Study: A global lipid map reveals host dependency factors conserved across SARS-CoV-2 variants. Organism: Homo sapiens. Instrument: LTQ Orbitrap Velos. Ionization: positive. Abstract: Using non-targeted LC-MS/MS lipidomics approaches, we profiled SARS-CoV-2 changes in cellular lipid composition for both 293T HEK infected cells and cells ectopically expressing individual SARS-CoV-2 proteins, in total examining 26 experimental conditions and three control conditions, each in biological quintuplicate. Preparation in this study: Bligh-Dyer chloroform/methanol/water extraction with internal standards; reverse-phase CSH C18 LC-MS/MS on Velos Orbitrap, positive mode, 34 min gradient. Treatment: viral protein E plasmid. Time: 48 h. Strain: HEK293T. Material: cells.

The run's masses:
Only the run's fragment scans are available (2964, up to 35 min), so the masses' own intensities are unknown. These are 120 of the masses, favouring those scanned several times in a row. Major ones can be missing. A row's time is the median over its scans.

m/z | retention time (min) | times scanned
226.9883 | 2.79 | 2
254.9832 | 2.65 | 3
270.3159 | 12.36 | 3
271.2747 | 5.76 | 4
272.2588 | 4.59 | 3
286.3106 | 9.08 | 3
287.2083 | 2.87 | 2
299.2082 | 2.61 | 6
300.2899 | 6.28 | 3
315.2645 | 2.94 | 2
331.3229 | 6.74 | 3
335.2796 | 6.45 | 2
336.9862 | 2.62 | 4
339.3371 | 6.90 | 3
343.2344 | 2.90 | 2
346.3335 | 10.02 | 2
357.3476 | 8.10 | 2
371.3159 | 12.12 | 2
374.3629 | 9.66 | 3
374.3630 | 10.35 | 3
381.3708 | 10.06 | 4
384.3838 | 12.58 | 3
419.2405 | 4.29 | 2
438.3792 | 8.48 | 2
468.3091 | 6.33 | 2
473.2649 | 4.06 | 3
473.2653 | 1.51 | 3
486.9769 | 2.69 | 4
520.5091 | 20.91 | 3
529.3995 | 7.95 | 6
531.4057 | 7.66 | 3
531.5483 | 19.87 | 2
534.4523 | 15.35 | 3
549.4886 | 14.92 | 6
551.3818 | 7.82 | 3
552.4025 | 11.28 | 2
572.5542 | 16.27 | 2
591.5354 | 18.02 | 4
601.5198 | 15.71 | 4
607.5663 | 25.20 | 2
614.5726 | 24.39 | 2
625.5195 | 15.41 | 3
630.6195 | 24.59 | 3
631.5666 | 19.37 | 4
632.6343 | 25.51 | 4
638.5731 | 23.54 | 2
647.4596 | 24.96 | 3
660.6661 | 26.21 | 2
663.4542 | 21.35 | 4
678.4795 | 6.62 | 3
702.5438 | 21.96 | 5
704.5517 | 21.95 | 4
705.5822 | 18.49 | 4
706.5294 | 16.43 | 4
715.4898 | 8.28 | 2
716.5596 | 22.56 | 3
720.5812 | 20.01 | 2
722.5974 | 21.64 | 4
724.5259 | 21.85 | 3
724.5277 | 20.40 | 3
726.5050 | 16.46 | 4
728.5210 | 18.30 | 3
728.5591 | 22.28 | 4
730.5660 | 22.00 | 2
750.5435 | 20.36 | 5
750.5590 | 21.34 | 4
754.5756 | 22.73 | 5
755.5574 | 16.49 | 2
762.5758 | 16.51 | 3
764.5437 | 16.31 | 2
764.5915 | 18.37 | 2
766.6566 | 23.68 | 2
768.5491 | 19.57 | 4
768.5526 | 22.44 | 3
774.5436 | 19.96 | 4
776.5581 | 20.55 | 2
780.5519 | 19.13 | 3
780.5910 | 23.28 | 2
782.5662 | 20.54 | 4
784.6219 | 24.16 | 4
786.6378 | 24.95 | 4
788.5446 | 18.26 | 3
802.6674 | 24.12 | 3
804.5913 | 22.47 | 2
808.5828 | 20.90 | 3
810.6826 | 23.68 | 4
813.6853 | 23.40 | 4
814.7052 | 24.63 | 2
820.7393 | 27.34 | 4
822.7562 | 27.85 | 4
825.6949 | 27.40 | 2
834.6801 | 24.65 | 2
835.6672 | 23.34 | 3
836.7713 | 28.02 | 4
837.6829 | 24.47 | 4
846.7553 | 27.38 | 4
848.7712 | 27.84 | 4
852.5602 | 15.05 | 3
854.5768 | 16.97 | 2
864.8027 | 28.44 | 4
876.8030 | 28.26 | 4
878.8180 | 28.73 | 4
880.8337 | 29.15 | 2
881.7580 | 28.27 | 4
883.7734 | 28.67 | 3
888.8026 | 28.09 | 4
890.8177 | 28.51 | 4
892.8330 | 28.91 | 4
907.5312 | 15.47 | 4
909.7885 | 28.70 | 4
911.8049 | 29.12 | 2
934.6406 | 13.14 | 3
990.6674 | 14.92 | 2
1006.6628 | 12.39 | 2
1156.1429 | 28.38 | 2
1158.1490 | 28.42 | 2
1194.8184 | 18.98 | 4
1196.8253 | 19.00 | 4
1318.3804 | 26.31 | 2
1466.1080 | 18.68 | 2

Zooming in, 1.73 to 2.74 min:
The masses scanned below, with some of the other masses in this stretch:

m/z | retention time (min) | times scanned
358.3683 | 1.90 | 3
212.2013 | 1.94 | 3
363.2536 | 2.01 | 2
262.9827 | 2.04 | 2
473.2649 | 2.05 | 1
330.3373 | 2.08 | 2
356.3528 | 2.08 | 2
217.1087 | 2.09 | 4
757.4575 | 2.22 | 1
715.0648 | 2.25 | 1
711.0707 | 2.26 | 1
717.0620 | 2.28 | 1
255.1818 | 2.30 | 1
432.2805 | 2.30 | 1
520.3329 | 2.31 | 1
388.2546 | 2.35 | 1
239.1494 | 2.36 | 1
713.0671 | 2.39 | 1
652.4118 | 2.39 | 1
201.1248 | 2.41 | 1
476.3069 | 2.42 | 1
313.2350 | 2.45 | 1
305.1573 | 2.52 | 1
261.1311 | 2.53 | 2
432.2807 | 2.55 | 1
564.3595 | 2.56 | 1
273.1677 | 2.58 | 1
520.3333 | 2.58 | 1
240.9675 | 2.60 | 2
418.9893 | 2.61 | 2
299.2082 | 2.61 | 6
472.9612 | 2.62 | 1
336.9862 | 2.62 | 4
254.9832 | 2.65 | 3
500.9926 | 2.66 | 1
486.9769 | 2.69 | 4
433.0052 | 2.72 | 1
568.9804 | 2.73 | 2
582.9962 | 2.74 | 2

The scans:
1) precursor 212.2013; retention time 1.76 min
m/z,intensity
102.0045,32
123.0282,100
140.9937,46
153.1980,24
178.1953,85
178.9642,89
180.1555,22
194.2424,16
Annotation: Ion formula probably C13H26NO+. Some main peaks are unassigned, so the spectrum may be mixed.

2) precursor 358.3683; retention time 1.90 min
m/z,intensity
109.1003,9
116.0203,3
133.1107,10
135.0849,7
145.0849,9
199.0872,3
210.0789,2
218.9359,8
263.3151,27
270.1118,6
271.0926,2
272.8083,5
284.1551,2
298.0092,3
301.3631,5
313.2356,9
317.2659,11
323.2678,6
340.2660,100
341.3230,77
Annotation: Ion formula probably C22H48NO2+. Some main peaks are unassigned, so the spectrum may be mixed.

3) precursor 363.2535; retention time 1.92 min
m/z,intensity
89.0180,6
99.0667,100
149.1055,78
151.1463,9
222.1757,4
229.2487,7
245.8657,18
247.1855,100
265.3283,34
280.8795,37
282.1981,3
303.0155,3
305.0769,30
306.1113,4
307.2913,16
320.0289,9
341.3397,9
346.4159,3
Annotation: Ion formula probably C22H35O4+. A better scan would help confirm this. Some main peaks are unassigned, so the spectrum may be mixed.

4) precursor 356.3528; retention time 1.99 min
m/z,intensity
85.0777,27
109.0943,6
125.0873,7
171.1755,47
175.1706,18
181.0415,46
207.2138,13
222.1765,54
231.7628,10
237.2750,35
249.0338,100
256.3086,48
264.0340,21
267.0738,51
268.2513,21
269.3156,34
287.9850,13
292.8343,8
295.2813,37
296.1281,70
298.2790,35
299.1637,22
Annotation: Ion formula probably C22H46NO2+. Some main peaks are unassigned, so the spectrum may be mixed.

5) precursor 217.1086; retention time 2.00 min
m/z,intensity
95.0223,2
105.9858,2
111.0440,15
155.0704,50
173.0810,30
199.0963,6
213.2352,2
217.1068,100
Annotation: Small ions: 173.0810 C8H13O4+, 155.0704 C8H11O3+, 111.0440 C6H7O2+. No formula scored well. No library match.

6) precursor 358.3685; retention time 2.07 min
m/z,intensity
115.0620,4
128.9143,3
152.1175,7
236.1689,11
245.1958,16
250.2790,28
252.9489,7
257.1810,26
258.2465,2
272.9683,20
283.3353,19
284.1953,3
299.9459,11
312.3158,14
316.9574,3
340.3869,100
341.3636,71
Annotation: Ion formula C22H48NO2+; adduct and structure open. Some main peaks are unassigned, so the spectrum may be mixed.

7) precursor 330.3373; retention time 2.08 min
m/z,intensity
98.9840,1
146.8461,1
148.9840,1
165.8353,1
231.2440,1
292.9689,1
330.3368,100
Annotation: Ion formula probably C20H44NO2+.

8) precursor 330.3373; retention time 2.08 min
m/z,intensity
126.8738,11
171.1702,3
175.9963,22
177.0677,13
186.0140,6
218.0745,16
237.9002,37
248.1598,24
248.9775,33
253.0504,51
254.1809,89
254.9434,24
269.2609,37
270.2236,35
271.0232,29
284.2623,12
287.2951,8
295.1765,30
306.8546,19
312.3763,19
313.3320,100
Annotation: Ion formula probably C20H44NO2+. A better scan would help confirm this. Some main peaks are unassigned, so the spectrum may be mixed.

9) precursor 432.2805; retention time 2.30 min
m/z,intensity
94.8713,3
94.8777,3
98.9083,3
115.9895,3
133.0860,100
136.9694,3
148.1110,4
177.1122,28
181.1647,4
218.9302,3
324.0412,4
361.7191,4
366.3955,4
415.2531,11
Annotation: Ion formula probably C18H42NO10+. This spectrum alone may not be enough to confirm it. (p = 0.77).
Structure candidates for C18H38O10 [M+NH4]+, most likely first:
55% Nonaethylene glycol, OCCOCCOCCOCCOCCOCCOCCOCCOCCO
45% not listed
Assigned peaks:
415.2531 C18H39O10+ (NH3 lost)
177.1122 C8H17O4+
133.0860 C6H13O3+

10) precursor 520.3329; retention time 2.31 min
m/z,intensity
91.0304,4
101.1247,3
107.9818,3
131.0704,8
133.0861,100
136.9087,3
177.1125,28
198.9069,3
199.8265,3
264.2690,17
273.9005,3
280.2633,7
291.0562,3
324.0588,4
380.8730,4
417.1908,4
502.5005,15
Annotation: [M+NH4]+ of C22H46O12, probably undecaethylene glycol, OCCOCCOCCOCCOCCOCCOCCOCCOCCOCCOCCO. (p = 0.82).
Structure candidates for C22H46O12 [M+NH4]+, most likely first:
82% undecaethylene glycol, OCCOCCOCCOCCOCCOCCOCCOCCOCCOCCOCCO
18% not listed
Assigned peaks:
280.2633 C18H34NO+
264.2690 C18H34N+
177.1125 C8H17O4+
133.0861 C6H13O3+
131.0704 C6H11O3+

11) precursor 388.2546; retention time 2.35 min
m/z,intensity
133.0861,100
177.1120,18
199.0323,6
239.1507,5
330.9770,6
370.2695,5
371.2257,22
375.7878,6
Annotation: [M+NH4]+ of C16H34O9, probably Octaethylene glycol, OCCOCCOCCOCCOCCOCCOCCOCCO. (p = 0.90).
Structure candidates for C16H34O9 [M+NH4]+, most likely first:
90% Octaethylene glycol, OCCOCCOCCOCCOCCOCCOCCOCCO
10% not listed
Assigned peaks:
177.1120 C8H17O4+
133.0861 C6H13O3+

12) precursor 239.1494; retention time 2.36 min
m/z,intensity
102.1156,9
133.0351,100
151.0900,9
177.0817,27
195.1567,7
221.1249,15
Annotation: Ion formula C10H23O6+; adduct and structure open. A better scan would help confirm this. Some main peaks are unassigned, so the spectrum may be mixed.

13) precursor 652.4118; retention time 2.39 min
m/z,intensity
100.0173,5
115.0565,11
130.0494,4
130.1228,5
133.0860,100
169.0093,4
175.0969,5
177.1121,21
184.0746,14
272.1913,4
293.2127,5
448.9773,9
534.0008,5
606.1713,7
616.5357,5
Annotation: [M+NH4]+ of C28H58O15, probably HO-PEG14-OH, OCCOCCOCCOCCOCCOCCOCCOCCOCCOCCOCCOCCOCCOCCO. A better scan would help confirm this. (p = 0.72).
Structure candidates for C28H58O15 [M+NH4]+, most likely first:
72% HO-PEG14-OH, OCCOCCOCCOCCOCCOCCOCCOCCOCCOCCOCCOCCOCCOCCO
28% not listed
Assigned peaks:
177.1121 C8H17O4+
175.0969 C8H15O4+
133.0860 C6H13O3+

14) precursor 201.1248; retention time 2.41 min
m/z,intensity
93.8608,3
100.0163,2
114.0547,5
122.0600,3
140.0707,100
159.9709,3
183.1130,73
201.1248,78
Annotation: Small ions: 140.0707 C7H10NO2+, 114.0547 C5H8NO2+. No formula scored well. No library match.

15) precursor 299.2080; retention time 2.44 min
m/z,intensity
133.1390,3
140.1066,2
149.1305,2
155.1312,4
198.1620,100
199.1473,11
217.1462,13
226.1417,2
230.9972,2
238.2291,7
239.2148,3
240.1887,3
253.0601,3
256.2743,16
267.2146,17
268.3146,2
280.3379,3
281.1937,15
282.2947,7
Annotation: Ranked ion formulas (unconfirmed): C14H27N4O3+ 0.37. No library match.

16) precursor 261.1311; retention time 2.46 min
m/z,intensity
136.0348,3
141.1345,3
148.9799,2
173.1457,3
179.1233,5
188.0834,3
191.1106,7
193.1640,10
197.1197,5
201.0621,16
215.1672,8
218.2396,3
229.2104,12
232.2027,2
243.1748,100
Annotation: Ion formula probably C10H22NaO6+. A better scan would help confirm this. Some main peaks are unassigned, so the spectrum may be mixed.

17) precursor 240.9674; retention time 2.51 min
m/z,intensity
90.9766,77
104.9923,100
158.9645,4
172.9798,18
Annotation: Likely salt cluster ion: C4H5O6Na4+. (p = 0.97)

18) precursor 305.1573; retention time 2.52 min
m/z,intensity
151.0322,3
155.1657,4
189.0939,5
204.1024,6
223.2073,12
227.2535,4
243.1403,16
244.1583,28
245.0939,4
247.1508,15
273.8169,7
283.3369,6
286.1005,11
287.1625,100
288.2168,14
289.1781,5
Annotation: Ion formula probably C12H26NaO7+. This ion alone may not settle the call. Some main peaks are unassigned, so the spectrum may be mixed.

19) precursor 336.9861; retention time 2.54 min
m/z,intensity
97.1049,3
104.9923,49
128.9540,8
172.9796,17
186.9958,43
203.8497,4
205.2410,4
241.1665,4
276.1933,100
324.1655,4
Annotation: Likely inorganic or metal-containing ion. A better scan would help confirm this. (p = 0.78)

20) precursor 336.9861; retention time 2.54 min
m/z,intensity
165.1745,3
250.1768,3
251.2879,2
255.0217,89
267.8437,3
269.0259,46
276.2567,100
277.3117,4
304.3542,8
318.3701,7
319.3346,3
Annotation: Likely inorganic or metal-containing ion. A better scan would help confirm this. (p = 0.78)

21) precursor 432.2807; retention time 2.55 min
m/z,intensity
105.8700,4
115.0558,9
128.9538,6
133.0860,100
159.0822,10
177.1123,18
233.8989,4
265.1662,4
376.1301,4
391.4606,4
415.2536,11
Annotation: Ion formula probably C18H42NO10+. This ion alone may not settle the call. (p = 0.64).
Assigned peaks:
415.2536 C18H39O10+ (NH3 lost)
177.1123 C8H17O4+
133.0860 C6H13O3+

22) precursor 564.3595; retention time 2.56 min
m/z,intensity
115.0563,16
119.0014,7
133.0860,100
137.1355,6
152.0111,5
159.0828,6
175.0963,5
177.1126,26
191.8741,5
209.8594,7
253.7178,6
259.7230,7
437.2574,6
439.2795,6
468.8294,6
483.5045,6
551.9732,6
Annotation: [M+NH4]+ of C24H50O13, probably dodecaethylene glycol, OCCOCCOCCOCCOCCOCCOCCOCCOCCOCCOCCOCCO. (p = 0.71).
Structure candidates for C24H50O13 [M+NH4]+, most likely first:
71% dodecaethylene glycol, OCCOCCOCCOCCOCCOCCOCCOCCOCCOCCOCCOCCO
29% not listed
Assigned peaks:
177.1126 C8H17O4+
175.0963 C8H15O4+
133.0860 C6H13O3+

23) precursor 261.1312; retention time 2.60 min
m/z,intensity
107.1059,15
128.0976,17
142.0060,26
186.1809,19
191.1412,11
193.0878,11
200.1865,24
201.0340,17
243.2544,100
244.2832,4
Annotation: Ion formula probably C10H22NaO6+. A better scan would help confirm this. Some main peaks are unassigned, so the spectrum may be mixed.

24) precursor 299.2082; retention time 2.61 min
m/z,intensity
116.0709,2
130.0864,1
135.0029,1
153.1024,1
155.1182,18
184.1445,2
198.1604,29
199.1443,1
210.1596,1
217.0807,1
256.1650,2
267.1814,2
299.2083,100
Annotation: Ranked ion formulas (unconfirmed): C14H27N4O3+ 0.77. The first would be C14H26N4O3 as [M+H]+. Under C14H27N4O3+: fragment formulas: 267.1814 C13H23N4O2+, 256.1650 C12H22N3O3+, 210.1596 C11H20N3O+, 198.1604 C10H20N3O+, 184.1445 C9H18N3O+, 155.1182 C8H15N2O+, 116.0709 C5H10NO2+. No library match.

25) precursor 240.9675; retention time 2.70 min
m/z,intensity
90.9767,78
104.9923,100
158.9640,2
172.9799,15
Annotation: Likely salt cluster ion: C4H5O6Na4+. (p = 0.97)

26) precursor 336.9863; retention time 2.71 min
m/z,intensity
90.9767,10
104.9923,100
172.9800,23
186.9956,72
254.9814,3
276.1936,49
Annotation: Likely inorganic or metal-containing ion. A better scan would help confirm this. (p = 0.78)

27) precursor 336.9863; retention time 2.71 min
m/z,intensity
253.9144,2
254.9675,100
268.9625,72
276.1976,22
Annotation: Likely inorganic or metal-containing ion. (p = 0.65)

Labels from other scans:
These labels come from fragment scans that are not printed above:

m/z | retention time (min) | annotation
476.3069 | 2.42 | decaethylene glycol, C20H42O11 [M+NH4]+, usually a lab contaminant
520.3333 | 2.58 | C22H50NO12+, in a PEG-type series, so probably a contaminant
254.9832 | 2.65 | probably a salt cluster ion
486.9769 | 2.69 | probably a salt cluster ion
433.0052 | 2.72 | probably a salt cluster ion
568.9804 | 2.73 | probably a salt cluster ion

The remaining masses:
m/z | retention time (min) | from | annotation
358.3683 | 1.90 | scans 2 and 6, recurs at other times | tentatively C22H48NO2+ (the spectrum may be mixed) (perhaps background, or a peak's tail)
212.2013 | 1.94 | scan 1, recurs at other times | tentatively C13H26NO+ (the spectrum may be mixed) (perhaps background, or a peak's tail)
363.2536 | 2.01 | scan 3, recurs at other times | tentatively C22H35O4+ (the spectrum may be mixed) (perhaps background, or a peak's tail)
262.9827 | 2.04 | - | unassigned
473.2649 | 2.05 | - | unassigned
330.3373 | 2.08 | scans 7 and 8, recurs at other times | tentatively C20H44NO2+ (perhaps background, or a peak's tail)
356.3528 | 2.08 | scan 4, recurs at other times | tentatively C22H46NO2+ (the spectrum may be mixed) (perhaps background, or a peak's tail)
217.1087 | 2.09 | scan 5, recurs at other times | unassigned (perhaps background, or a peak's tail)
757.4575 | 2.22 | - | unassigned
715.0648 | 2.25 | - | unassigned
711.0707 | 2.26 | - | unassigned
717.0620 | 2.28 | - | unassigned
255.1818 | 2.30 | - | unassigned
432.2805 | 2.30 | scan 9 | tentatively C18H42NO10+, in a PEG-type series, so probably a contaminant
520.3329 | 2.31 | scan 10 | likely undecaethylene glycol, C22H46O12 [M+NH4]+, usually a lab contaminant
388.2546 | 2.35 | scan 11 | likely Octaethylene glycol, C16H34O9 [M+NH4]+, usually a lab contaminant
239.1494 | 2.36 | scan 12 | probably C10H23O6+ (the spectrum may be mixed)
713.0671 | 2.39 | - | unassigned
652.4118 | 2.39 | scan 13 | likely HO-PEG14-OH, C28H58O15 [M+NH4]+, usually a lab contaminant
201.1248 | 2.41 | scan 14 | unassigned
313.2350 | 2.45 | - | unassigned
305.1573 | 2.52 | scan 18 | tentatively C12H26NaO7+ (the spectrum may be mixed)
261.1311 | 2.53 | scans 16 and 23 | tentatively C10H22NaO6+ (the spectrum may be mixed)
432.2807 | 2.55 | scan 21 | tentatively C18H42NO10+, in a PEG-type series, so probably a contaminant
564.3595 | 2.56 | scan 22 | likely dodecaethylene glycol, C24H50O13 [M+NH4]+, usually a lab contaminant
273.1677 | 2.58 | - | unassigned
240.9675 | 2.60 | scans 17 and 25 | probably a salt cluster ion
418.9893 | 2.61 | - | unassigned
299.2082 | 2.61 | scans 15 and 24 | unassigned
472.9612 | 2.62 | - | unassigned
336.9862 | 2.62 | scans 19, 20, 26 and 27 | probably an inorganic or metal-containing ion
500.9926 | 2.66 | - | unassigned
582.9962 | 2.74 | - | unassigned